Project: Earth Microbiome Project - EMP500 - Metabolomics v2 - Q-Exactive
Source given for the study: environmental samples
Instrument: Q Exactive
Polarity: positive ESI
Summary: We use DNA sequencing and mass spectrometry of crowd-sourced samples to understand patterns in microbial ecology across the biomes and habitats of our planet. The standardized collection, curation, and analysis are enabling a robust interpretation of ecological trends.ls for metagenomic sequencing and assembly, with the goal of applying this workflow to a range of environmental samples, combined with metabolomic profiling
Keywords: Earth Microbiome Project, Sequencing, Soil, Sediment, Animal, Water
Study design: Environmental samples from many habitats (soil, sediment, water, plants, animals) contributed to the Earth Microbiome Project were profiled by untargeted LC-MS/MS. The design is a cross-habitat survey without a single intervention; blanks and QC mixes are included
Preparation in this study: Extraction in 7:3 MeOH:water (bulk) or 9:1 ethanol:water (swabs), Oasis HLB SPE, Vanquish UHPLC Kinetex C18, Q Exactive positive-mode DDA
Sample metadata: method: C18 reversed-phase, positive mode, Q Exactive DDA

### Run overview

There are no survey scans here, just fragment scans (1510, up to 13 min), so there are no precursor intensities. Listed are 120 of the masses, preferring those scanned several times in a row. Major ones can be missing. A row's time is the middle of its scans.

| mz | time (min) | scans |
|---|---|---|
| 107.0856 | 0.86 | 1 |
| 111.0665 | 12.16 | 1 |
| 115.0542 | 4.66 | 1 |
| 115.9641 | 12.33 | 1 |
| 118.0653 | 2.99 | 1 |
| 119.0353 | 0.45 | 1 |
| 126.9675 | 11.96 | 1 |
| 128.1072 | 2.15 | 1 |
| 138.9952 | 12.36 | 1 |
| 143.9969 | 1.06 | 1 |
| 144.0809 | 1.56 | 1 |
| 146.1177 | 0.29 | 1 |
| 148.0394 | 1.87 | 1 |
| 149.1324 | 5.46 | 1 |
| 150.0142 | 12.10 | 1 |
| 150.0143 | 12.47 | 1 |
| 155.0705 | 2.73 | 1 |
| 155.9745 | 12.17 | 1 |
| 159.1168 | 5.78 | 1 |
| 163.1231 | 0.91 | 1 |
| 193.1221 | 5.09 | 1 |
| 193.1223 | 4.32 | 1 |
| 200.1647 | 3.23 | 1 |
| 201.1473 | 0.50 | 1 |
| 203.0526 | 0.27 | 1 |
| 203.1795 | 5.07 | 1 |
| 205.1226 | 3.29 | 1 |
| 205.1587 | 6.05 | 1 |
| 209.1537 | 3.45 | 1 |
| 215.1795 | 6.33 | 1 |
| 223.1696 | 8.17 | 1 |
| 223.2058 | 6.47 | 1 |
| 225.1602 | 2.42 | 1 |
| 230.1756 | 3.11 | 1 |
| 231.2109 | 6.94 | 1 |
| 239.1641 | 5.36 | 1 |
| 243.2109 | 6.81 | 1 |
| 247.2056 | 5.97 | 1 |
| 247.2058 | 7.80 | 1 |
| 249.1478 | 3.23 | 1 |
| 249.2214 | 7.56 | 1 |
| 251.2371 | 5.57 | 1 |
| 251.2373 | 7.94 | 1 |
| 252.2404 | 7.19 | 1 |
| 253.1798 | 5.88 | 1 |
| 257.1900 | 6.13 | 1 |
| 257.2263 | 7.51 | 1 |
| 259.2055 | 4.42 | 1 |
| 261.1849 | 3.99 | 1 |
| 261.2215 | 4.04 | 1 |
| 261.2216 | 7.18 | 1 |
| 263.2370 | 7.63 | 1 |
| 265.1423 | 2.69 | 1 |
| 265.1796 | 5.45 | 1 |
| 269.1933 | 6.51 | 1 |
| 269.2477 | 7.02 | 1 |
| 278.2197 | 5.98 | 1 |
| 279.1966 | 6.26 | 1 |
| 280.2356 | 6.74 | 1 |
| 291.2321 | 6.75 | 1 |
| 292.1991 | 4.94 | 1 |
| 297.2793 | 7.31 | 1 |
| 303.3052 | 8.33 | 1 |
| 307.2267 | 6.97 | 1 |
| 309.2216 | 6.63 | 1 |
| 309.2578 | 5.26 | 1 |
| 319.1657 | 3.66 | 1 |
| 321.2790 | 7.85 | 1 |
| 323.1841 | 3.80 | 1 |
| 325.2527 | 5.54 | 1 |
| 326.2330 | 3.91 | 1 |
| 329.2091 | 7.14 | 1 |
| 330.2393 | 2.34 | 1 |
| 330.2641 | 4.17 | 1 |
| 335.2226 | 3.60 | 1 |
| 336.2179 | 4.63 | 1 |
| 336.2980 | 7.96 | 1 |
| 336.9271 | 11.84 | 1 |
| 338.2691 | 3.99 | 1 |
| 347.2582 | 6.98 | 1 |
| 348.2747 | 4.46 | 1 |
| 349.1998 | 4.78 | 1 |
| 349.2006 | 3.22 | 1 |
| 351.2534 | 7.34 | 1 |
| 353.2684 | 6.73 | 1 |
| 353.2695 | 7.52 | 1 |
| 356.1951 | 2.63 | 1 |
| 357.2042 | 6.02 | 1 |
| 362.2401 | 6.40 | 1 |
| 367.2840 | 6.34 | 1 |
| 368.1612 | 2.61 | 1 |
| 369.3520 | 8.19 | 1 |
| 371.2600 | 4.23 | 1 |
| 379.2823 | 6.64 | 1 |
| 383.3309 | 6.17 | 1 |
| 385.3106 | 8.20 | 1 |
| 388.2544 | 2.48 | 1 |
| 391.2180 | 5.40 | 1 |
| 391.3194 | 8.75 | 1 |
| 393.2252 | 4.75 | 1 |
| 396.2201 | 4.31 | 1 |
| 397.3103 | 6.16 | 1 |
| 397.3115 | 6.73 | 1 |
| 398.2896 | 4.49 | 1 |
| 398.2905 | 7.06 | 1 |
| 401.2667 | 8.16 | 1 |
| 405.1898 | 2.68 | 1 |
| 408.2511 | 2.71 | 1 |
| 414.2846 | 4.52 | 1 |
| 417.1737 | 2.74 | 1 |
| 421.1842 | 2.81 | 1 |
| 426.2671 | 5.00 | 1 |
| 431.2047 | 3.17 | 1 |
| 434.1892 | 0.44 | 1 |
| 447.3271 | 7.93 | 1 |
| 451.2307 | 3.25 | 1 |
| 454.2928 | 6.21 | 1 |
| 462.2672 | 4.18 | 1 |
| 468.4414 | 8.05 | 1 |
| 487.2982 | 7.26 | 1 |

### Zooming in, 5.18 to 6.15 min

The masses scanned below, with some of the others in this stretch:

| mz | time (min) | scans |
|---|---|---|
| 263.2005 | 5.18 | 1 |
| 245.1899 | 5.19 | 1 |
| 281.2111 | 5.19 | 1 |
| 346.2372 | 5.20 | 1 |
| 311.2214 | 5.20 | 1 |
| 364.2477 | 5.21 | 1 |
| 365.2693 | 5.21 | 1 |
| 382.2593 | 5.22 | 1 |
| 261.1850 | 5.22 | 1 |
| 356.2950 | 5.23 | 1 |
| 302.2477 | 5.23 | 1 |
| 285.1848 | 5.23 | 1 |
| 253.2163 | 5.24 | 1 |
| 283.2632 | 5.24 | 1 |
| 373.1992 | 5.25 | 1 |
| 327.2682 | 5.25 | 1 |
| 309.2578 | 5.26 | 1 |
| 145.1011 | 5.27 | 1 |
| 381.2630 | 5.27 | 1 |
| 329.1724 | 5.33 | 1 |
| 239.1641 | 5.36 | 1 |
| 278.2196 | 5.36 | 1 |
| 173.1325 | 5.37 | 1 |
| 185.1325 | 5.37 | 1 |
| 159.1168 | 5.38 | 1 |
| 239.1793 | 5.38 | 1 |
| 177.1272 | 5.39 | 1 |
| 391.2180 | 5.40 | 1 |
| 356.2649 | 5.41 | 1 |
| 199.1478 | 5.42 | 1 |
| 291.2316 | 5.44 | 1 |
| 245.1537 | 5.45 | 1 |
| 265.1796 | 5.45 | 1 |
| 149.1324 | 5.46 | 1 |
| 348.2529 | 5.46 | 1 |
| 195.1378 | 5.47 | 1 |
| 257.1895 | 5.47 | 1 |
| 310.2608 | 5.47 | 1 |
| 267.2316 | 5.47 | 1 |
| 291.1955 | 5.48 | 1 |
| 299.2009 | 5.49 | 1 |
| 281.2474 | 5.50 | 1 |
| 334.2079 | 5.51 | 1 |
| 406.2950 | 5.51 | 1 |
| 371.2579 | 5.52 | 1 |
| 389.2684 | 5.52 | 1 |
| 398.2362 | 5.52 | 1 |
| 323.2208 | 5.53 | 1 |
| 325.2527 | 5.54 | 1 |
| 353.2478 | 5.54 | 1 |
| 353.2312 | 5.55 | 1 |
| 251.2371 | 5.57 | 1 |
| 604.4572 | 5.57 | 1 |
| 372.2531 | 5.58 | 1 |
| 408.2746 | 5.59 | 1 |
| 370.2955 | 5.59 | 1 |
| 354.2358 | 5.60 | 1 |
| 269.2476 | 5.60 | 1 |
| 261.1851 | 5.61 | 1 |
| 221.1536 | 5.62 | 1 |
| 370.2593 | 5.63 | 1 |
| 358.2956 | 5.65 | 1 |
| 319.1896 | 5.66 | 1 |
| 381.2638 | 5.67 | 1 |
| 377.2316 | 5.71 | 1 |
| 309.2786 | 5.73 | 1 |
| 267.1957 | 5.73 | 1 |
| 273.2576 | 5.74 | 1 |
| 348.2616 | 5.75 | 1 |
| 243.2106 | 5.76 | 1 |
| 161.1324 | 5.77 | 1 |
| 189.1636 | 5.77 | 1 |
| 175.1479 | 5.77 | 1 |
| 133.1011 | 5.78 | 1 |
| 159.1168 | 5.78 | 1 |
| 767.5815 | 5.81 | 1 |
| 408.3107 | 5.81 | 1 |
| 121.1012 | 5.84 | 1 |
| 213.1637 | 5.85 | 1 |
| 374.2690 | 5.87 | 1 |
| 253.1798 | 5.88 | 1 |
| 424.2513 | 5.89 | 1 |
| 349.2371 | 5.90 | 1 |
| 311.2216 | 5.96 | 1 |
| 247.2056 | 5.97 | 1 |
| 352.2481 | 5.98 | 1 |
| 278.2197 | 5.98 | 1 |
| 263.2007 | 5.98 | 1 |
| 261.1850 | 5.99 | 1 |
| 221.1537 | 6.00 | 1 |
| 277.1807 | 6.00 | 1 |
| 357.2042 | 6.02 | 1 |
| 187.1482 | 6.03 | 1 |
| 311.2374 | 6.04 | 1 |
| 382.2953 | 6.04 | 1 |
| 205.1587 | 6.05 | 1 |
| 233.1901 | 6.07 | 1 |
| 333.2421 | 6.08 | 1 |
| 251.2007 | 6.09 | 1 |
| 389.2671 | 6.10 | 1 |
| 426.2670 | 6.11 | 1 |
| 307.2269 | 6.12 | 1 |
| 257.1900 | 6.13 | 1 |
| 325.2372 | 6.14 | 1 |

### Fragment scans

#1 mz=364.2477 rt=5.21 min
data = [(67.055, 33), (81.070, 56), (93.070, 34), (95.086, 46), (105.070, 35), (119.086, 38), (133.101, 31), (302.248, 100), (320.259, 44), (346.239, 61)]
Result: Peaks explained: 346.239 C21H32NO3+, 302.248 C20H32NO+. The ion is C21H34NO4+. (p = 0.98)

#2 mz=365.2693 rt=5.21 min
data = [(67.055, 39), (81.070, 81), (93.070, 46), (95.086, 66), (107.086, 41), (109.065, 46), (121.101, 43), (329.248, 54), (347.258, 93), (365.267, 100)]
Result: Level 3: related to the [M+H]+ ion of Muronic acid, C=C1C(=O)OC(CCCCCCCCCCCCCC(C)=O)C1C(=O)O, with +CH2 -O (-1.9793 Da). So [M+H]+ of C22H36O4. The scaffold is a hypothesis.

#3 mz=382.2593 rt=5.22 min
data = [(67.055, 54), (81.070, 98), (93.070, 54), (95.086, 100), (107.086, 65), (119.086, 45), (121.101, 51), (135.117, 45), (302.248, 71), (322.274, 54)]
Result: Fragment formulas: 302.248 C20H32NO+, 95.086 C7H11+, 81.070 C6H9+. The ion is C21H36NO5+. (p = 1.00)

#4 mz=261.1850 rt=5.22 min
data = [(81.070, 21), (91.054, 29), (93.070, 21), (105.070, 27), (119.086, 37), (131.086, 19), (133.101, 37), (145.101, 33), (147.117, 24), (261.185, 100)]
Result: Assigned ions: 119.086 C9H11+, 105.070 C8H9+, 93.070 C7H9+, 91.054 C7H7+, 81.070 C6H9+. The ion is C17H25O2+. (p = 0.99)

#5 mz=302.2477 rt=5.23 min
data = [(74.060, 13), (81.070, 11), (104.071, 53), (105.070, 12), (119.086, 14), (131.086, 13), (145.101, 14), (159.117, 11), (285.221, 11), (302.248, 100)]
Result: Precursor loses NH3 to 285.221. Assigned ions: 119.086 C9H11+, 105.070 C8H9+, 81.070 C6H9+, 74.060 C3H8NO+. Ion formula probably C20H32NO+. (p = 0.78)

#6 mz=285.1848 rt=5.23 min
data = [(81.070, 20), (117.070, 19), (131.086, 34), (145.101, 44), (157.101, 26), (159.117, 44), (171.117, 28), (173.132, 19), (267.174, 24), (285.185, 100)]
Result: Fragments: 267.174 C19H23O+, 171.117 C13H15+, 157.101 C12H13+. The ion is C19H25O2+. (p = 1.00)

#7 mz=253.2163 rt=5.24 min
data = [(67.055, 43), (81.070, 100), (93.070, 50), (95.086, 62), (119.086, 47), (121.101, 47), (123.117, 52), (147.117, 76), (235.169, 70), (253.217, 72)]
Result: Peaks explained: 123.117 C9H15+, 95.086 C7H11+, 81.070 C6H9+. The ion is C16H29O2+. (p = 0.98).
Ranked candidates for C16H28O2 [M+H]+:
  pentyl undec-10-ynoate, C#CCCCCCCCCC(=O)OCCCCC 0.06
  not listed 0.94

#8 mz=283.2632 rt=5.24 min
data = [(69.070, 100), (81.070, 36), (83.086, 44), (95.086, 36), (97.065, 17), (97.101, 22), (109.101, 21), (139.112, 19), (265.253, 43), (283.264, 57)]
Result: Peaks explained: 265.253 C18H33O+, 95.086 C7H11+, 83.086 C6H11+, 69.070 C5H9+. Ion C18H35O2+, likely [M+H]+ of C18H34O2; structure open. (p = 0.80)

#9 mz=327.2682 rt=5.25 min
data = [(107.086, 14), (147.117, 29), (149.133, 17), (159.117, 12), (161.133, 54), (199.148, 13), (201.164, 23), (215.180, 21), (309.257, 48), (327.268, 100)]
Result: Fragments: 309.257 C23H33+, 201.164 C15H21+, 161.133 C12H17+. The ion is C23H35O+. (p = 1.00) Class: Steroids and steroid derivatives.

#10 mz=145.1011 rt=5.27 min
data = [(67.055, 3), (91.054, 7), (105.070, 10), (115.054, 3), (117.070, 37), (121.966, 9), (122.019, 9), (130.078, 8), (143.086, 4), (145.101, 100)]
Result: Peaks explained: 117.070 C9H9+, 115.054 C9H7+, 105.070 C8H9+, 91.054 C7H7+, 67.055 C5H7+. The ion is C11H13+. (p = 1.00).
Ranked candidates for C11H14O [M+H-H2O]+:
  4-methyl-1,2,3,4-tetrahydronaphthalen-1-ol, CC1CCC(O)c2ccccc21 0.04
  1-methyl-3,4-dihydro-2H-naphthalen-1-ol, CC1(O)CCCc2ccccc21 0.04
  2,2-dimethyl-1,3-dihydroinden-1-ol, CC1(C)Cc2ccccc2C1O 0.03
  not listed 0.89

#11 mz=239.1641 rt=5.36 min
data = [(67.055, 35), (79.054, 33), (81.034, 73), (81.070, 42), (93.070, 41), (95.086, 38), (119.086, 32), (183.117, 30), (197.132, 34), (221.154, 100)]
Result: Fragments: 221.154 C14H21O2+, 95.086 C7H11+, 93.070 C7H9+, 81.070 C6H9+, 81.034 C5H5O+, 67.055 C5H7+. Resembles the [M+H-2H2O]+ spectrum of FA 18:2;O3 (m/z 293.2111); the precursor differs by -C4H6. Ion formula C14H23O3+. The scaffold is a hypothesis.

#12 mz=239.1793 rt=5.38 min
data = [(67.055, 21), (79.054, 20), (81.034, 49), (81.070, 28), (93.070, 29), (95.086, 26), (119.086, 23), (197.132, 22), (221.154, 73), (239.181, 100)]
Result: Precursor loses C3H6 to 197.132. The ion is C18H23+. A better scan would help confirm this. (p = 0.94)

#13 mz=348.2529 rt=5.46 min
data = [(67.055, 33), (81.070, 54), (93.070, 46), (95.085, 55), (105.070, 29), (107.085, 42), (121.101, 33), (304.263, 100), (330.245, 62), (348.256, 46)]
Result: Assigned product ions: 304.263 C20H34NO+, 95.085 C7H11+, 81.070 C6H9+. The ion is C21H34NO3+. (p = 0.98)

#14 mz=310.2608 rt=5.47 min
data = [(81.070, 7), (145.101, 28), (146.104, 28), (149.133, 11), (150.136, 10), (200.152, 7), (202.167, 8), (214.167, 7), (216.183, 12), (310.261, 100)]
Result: Fragments with one fitting formula: 81.070 C6H9+. No formula scored well. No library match.

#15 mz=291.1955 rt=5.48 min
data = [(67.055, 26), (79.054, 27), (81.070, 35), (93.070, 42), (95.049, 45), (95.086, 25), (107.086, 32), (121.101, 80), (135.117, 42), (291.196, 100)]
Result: Fragment formulas: 107.086 C8H11+, 95.049 C6H7O+, 93.070 C7H9+, 81.070 C6H9+, 79.054 C6H7+, 67.055 C5H7+. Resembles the [M+H-H2O]+ spectrum of FA 18:3;O (m/z 277.2162); the precursor differs by +O -H2. Ion formula C18H27O3+. The formula is firmer than the structure.

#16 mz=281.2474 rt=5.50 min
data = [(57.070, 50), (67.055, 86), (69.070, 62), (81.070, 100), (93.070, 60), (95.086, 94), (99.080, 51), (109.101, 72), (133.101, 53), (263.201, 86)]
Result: Peaks explained: 95.086 C7H11+, 81.070 C6H9+, 67.055 C5H7+. The ion is C18H33O2+. (p = 1.00)

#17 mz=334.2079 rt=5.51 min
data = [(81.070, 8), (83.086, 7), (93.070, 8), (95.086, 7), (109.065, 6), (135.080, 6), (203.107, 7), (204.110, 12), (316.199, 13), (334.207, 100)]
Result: Fragments with one fitting formula: 109.065 C7H9O+, 95.086 C7H11+, 93.070 C7H9+, 83.086 C6H11+, 81.070 C6H9+. No formula scored well. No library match.

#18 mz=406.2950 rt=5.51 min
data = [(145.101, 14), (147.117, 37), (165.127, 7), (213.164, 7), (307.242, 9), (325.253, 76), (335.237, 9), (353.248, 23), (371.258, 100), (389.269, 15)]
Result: Fragments: 371.258 C24H35O3+, 325.253 C23H33O+. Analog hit: Dehydrocholic acid | CC(CCC(=O)O)C1CCC2C3C(=O)CC4CC(=O)CCC4(C)C3CC(=O)C12C | [M+NH4]+ | delta -13.9793 | +H2 -O. That gives C24H36O4 ([M+NH4]+). The scaffold is a hypothesis.

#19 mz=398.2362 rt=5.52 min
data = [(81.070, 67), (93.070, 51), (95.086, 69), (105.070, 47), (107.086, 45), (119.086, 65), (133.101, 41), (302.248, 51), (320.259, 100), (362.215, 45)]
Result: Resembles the [M+H]+ spectrum of Dihydrotestosterone (CC12CCC3C(CCC4CC(=O)CCC43C)C1CCC2O, m/z 291.2319); the precursor differs by +C2H5NO2S. Formula C21H35NO4S, [M+H]+. The scaffold is a hypothesis.

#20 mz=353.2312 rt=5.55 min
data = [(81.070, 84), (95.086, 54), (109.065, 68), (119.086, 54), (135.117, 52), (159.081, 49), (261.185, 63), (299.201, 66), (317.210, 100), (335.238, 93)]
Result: Precursor loses 2 H2O to 317.210, 3 H2O to 299.201. Assigned product ions: 109.065 C7H9O+, 81.070 C6H9+. Ion formula probably C20H33O5+. (p = 0.84)

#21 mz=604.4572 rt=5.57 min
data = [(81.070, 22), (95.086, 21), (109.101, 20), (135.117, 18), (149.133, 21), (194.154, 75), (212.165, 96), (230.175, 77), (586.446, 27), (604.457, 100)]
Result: Assigned ions: 586.446 C36H60NO5+, 230.175 C12H24NO3+, 212.165 C12H22NO2+, 194.154 C12H20NO+. Ion formula probably C36H62NO6+. (p = 0.82)

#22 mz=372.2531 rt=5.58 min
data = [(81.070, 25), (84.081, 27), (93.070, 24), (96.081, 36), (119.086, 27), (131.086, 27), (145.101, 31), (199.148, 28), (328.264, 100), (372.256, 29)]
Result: Assigned ions: 328.264 C22H34NO+, 199.148 C15H19+, 119.086 C9H11+, 96.081 C6H10N+, 84.081 C5H10N+, 81.070 C6H9+. Ion formula probably C23H34NO3+. (p = 0.80).
Ranked candidates for C23H33NO3 [M+H]+:
  CC(=O)OC1CCC2(C)C(=CCC3C2CCC2(C)C(C(C)=NO)=CCC32)C1 0.15
  CC(=O)OC1CCC2(C)C(=CCC3C2CCC2(C)C(C(C)N=O)=CCC32)C1 0.03
  not listed 0.82

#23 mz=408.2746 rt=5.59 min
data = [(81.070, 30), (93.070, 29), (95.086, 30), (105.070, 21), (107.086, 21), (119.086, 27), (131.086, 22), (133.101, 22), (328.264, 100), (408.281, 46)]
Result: Fragments: 328.264 C22H34NO+, 95.086 C7H11+, 93.070 C7H9+, 81.070 C6H9+. Ion C23H38NO5+, likely [M+H]+ of C23H37NO5; structure open. (p = 0.75)

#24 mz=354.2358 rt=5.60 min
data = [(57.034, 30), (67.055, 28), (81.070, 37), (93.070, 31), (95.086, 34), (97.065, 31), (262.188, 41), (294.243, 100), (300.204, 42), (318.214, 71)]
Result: Precursor loses 2 H2O to 318.214, 3 H2O to 300.204. Ion formula probably C20H33O5+. What was isolated is the M+1 isotope of that ion. (p = 0.74)

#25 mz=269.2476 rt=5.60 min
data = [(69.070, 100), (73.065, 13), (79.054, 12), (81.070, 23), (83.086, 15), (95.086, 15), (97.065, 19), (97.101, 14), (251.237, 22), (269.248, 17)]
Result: Assigned product ions: 251.237 C17H31O+, 81.070 C6H9+, 69.070 C5H9+. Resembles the [M+H-H2O]+ spectrum of 16-hydroxypalmitic acid (O=C(O)CCCCCCCCCCCCCCCO, m/z 255.2319); the precursor differs by +CH2. Ion formula C17H33O2+. Reads as one more CH2 (methylated form or homolog). The formula is firmer than the structure.

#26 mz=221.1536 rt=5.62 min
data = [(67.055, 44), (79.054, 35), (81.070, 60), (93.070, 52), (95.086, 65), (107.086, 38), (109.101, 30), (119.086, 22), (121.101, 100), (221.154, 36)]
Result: Assigned ions: 95.086 C7H11+, 93.070 C7H9+, 81.070 C6H9+. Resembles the [M+H]+ spectrum of FA 18:4 (m/z 277.2162); the precursor differs by -C4H8. That gives C14H20O2 ([M+H]+). Likely change: C4H8 fewer (shorter chain). The scaffold is a hypothesis.

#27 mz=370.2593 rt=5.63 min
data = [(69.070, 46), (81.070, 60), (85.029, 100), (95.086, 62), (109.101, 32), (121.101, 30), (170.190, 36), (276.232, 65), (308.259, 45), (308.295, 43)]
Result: Fragment formulas: 276.232 C18H30NO+, 85.029 C4H5O2+. [M+H]+ of CAR 13:2;O, C20H35NO5 (rule-based lipid annotation).

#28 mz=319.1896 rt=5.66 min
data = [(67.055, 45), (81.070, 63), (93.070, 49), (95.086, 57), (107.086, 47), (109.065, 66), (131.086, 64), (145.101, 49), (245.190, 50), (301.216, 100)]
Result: Precursor loses C2H2O3 to 245.190. Assigned product ions: 109.065 C7H9O+, 81.070 C6H9+. Ion formula probably C17H28NaO4+. (p = 0.50)

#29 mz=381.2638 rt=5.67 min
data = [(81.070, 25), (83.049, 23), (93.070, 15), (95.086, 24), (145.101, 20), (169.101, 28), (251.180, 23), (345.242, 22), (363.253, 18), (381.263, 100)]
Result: Fragments: 95.086 C7H11+, 81.070 C6H9+. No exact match. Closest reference: FA 18:2;O3 ([M+H-H2O]+ 311.2217), shifted by +70.0419 (+C4H6O). Ion formula C22H37O5+. The link is tentative.

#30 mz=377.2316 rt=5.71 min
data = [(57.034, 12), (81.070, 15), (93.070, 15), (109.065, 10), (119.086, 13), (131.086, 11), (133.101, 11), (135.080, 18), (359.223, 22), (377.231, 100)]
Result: Assigned ions: 135.080 C9H11O+, 119.086 C9H11+, 93.070 C7H9+, 81.070 C6H9+. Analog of 5-[5-(acetyloxymethyl)-1,2,4a-trimethyl-7-oxo-3,4,8,8a-tetrahydro-2H-naphthalen-1-yl]-3-methylpentanoic acid (CC(=O)OCC1=CC(=O)CC2C1(C)CCC(C)C2(C)CCC(C)CC(=O)O); mass difference -2.0157, -H2. So [M+H]+ of C22H32O5. The formula is firmer than the structure.

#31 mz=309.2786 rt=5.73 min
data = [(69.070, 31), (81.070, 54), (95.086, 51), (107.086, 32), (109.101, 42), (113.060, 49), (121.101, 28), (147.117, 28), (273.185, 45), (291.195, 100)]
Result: Assigned product ions: 95.086 C7H11+, 81.070 C6H9+. The ion is C20H37O2+. (p = 0.99)

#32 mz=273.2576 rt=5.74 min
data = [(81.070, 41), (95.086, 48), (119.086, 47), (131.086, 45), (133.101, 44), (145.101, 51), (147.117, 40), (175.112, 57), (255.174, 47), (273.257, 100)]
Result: Assigned ions: 119.086 C9H11+, 95.086 C7H11+. Ion formula probably C20H33+. (p = 0.90)

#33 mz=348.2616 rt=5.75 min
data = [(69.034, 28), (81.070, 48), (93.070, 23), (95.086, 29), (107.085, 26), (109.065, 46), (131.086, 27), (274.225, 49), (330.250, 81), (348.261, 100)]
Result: Precursor loses H2O to 330.250. The ion is C22H35O3+. What was isolated is the M+1 isotope of that ion. (p = 0.98)

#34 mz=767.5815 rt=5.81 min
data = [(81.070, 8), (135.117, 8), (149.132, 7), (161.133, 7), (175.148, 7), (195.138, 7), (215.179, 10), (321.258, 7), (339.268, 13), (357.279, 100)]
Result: Fragment formulas: 357.279 C24H37O2+, 339.268 C24H35O+. [M+H]+ of C48H78O7; a weak lead is CC(CCC(=O)OC1CCC2(C)C(CCC3C2CC(O)C2(C)C(C(C)CCC(=O)O)CCC32)C1)C1CCC2C3CCC4CC(O)CCC4(C)C3CC(O)C12C or something close to it. (p = 0.51) Class: Steroids and steroid derivatives.

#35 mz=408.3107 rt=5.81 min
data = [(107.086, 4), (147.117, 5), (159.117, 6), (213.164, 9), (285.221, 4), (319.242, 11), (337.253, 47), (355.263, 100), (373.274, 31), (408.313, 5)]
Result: Precursor loses H2O + NH3 to 373.274. Fragments: 373.274 C24H37O3+, 355.263 C24H35O2+, 337.253 C24H33O+. [M+NH4]+ of C24H38O4; a weak lead is 7alpha-hydroxy-3-oxo-5beta-cholan-24-oate, CC(CCC(=O)O)C1CCC2C3C(O)CC4CC(=O)CCC4(C)C3CCC12C or something close to it. (p = 0.68)

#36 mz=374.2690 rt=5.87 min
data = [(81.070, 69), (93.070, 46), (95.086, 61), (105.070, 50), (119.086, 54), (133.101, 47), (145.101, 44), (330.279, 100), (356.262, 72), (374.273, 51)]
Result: Precursor loses CO2 to 330.279. Fragments with one fitting formula: 119.086 C9H11+, 105.070 C8H9+, 95.086 C7H11+, 93.070 C7H9+, 81.070 C6H9+. No formula scored well. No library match.

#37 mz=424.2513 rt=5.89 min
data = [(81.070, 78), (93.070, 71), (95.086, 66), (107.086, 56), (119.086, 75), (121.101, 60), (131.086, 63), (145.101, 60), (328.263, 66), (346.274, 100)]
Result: Fragments: 346.274 C22H36NO2+, 119.086 C9H11+, 81.070 C6H9+. Ion formula probably C23H38NO4S+. (p = 0.77)

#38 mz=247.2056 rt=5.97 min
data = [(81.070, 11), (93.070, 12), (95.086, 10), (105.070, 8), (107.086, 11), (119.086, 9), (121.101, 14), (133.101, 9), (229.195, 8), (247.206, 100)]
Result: Fragments: 107.086 C8H11+, 93.070 C7H9+, 81.070 C6H9+. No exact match. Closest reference: FA 18:4;O ([M+H-H2O]+ 275.2006), shifted by -27.9949 (-CO). Ion formula C17H27O+. The link is tentative.

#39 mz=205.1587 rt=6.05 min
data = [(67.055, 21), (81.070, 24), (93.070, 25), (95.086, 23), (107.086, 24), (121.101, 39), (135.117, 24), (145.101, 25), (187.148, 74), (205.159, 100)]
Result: Peaks explained: 187.148 C14H19+, 107.086 C8H11+, 93.070 C7H9+, 81.070 C6H9+. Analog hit: FA 18:3 | [M+H-H2O]+ | delta -56.0626 | -C4H8. That gives C14H21O+. Treat the relationship as a lead only.

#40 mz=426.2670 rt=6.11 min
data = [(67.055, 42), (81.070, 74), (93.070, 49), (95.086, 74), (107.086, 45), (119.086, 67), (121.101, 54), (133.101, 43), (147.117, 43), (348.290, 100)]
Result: Assigned product ions: 348.290 C22H38NO2+, 119.086 C9H11+, 107.086 C8H11+, 95.086 C7H11+, 93.070 C7H9+, 81.070 C6H9+. Ion formula probably C23H40NO4S+. (p = 0.53)

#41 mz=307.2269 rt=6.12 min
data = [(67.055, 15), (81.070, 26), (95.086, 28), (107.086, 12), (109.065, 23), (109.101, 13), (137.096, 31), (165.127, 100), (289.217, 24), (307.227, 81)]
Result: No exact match. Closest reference: FA 18:4 ([M+H]+ 277.2162), shifted by +30.0106 (+CH2O). Formula C19H30O3, [M+H]+. The scaffold is a hypothesis.

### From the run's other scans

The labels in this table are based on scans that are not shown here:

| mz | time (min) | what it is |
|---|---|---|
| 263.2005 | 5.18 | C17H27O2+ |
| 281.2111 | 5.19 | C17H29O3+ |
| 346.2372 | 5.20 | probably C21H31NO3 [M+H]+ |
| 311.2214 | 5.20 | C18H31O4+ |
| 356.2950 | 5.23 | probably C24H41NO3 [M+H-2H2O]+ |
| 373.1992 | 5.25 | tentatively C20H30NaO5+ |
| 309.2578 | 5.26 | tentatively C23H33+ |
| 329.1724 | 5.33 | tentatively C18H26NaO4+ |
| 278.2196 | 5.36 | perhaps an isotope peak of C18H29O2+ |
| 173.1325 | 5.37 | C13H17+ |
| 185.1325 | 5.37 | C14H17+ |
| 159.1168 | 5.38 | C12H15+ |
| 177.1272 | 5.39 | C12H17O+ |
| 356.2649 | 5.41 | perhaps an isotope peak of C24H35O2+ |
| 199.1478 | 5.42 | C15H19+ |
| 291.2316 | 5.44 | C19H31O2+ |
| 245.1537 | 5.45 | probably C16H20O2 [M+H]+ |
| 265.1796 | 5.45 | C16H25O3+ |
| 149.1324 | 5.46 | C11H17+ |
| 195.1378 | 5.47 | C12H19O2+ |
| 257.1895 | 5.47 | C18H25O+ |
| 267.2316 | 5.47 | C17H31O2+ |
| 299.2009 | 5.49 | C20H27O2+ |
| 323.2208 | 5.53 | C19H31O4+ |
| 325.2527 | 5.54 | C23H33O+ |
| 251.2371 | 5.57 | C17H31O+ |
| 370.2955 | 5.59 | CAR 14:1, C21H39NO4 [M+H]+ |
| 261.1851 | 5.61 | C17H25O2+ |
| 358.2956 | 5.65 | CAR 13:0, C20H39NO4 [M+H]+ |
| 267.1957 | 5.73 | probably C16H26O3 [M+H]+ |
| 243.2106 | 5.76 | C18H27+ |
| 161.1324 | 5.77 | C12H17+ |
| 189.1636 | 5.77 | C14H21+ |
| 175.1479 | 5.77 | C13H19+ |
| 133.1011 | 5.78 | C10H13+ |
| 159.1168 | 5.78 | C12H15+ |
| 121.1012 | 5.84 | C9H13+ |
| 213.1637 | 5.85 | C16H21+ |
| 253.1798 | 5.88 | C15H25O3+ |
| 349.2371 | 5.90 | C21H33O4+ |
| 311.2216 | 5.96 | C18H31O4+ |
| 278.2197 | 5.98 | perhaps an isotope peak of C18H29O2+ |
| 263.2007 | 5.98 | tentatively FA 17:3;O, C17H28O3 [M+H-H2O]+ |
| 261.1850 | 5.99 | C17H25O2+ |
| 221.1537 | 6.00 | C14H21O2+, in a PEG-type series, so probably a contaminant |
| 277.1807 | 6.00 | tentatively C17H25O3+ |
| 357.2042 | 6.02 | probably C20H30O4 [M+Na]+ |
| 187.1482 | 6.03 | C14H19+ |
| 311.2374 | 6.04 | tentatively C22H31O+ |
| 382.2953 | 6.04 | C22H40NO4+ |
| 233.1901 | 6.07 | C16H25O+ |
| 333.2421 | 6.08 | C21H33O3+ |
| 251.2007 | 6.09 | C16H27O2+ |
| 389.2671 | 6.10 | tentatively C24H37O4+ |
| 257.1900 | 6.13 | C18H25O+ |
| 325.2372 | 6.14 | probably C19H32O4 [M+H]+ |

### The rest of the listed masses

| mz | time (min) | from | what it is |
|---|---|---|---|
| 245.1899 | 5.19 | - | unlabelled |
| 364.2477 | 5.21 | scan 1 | C21H34NO4+ |
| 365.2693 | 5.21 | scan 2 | probably C22H36O4 [M+H]+ |
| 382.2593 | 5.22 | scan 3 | C21H36NO5+ |
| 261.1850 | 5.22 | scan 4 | C17H25O2+ |
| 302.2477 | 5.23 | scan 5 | tentatively C20H32NO+ |
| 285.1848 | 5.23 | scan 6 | C19H25O2+ |
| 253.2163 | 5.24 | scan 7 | C16H29O2+ |
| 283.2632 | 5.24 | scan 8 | probably C18H34O2 [M+H]+ |
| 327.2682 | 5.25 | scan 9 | C23H35O+ |
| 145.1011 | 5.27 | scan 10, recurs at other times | C11H13+ (perhaps background, or a peak's tail) |
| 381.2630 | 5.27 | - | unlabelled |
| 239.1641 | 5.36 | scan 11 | C14H23O3+ |
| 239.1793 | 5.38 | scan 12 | probably C18H23+ |
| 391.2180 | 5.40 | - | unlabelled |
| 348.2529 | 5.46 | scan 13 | C21H34NO3+ |
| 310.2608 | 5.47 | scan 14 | unlabelled |
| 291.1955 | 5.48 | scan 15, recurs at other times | C18H27O3+ (perhaps background, or a peak's tail) |
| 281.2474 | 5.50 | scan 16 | C18H33O2+ |
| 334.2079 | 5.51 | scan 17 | unlabelled |
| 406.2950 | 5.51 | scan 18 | probably C24H36O4 [M+NH4]+ |
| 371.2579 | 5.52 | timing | probably [M+H-H2O]+ of the molecule that gives 406.2950 (C24H36O4) |
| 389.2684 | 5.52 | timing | probably [M+H]+ of the molecule that gives 406.2950 (C24H36O4) |
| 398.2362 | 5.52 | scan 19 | probably C21H35NO4S [M+H]+ |
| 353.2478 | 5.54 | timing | probably [M+H-2H2O]+ of the molecule that gives 406.2950 (C24H36O4) |
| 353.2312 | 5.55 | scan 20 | tentatively C20H33O5+, in a PEG-type series, so probably a contaminant |
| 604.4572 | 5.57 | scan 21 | tentatively C36H62NO6+ |
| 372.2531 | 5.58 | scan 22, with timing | probably [M+H-2H2O]+ of the molecule that gives 408.2746 (C23H37NO5) |
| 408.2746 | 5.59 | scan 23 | probably C23H37NO5 [M+H]+ |
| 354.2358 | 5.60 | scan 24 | perhaps an isotope peak of C20H33O5+ |
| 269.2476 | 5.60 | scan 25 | C17H33O2+ |
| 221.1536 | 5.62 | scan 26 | probably C14H20O2 [M+H]+ |
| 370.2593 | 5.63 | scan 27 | CAR 13:2;O, C20H35NO5 [M+H]+ |
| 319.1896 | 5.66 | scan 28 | tentatively C17H28NaO4+ |
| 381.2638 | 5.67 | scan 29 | C22H37O5+ |
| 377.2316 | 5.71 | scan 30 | probably C22H32O5 [M+H]+ |
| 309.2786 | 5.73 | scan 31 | C20H37O2+ |
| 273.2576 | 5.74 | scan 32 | tentatively C20H33+ |
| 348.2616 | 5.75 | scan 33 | perhaps an isotope peak of C22H35O3+ |
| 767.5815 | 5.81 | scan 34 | tentatively CC(CCC(=O)OC1CCC2(C)C(CCC3C2CC(O)C2(C)C(C(C)CCC(=O)O)CCC32)C1)C1CCC2C3CCC4CC(O)CCC4(C)C3CC(O)C12C or an isomer, C48H78O7 [M+H]+ |
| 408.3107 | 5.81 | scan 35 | tentatively 7alpha-hydroxy-3-oxo-5beta-cholan-24-oate or an isomer, C24H38O4 [M+NH4]+ |
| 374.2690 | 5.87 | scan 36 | unlabelled |
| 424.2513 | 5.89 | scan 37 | tentatively C23H38NO4S+ |
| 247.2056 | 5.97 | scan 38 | C17H27O+ |
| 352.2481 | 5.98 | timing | probably [M+NH4]+ of the molecule that gives 357.2042 (C20H30O4) |
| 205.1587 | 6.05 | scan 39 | C14H21O+ |
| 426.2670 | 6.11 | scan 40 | tentatively C23H40NO4S+ |
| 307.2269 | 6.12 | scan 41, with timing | probably [M+H-H2O]+ of the molecule that gives 325.2372 (C19H32O4) |

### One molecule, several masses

- At 5.51 min, 4 masses probably come from one molecule, C24H36O4: 406.2950 [M+NH4]+, 389.2684 [M+H]+, 371.2579 [M+H-H2O]+ and 353.2478 [M+H-2H2O]+.
- At 5.59 min, 2 masses probably come from one molecule, C23H37NO5: 408.2746 [M+H]+ and 372.2531 [M+H-2H2O]+.
- At 6.02 min, 2 masses probably come from one molecule, C20H30O4: 357.2042 [M+Na]+ and 352.2481 [M+NH4]+.
- At 6.14 min, 2 masses probably come from one molecule, C19H32O4: 325.2372 [M+H]+ and 307.2269 [M+H-H2O]+.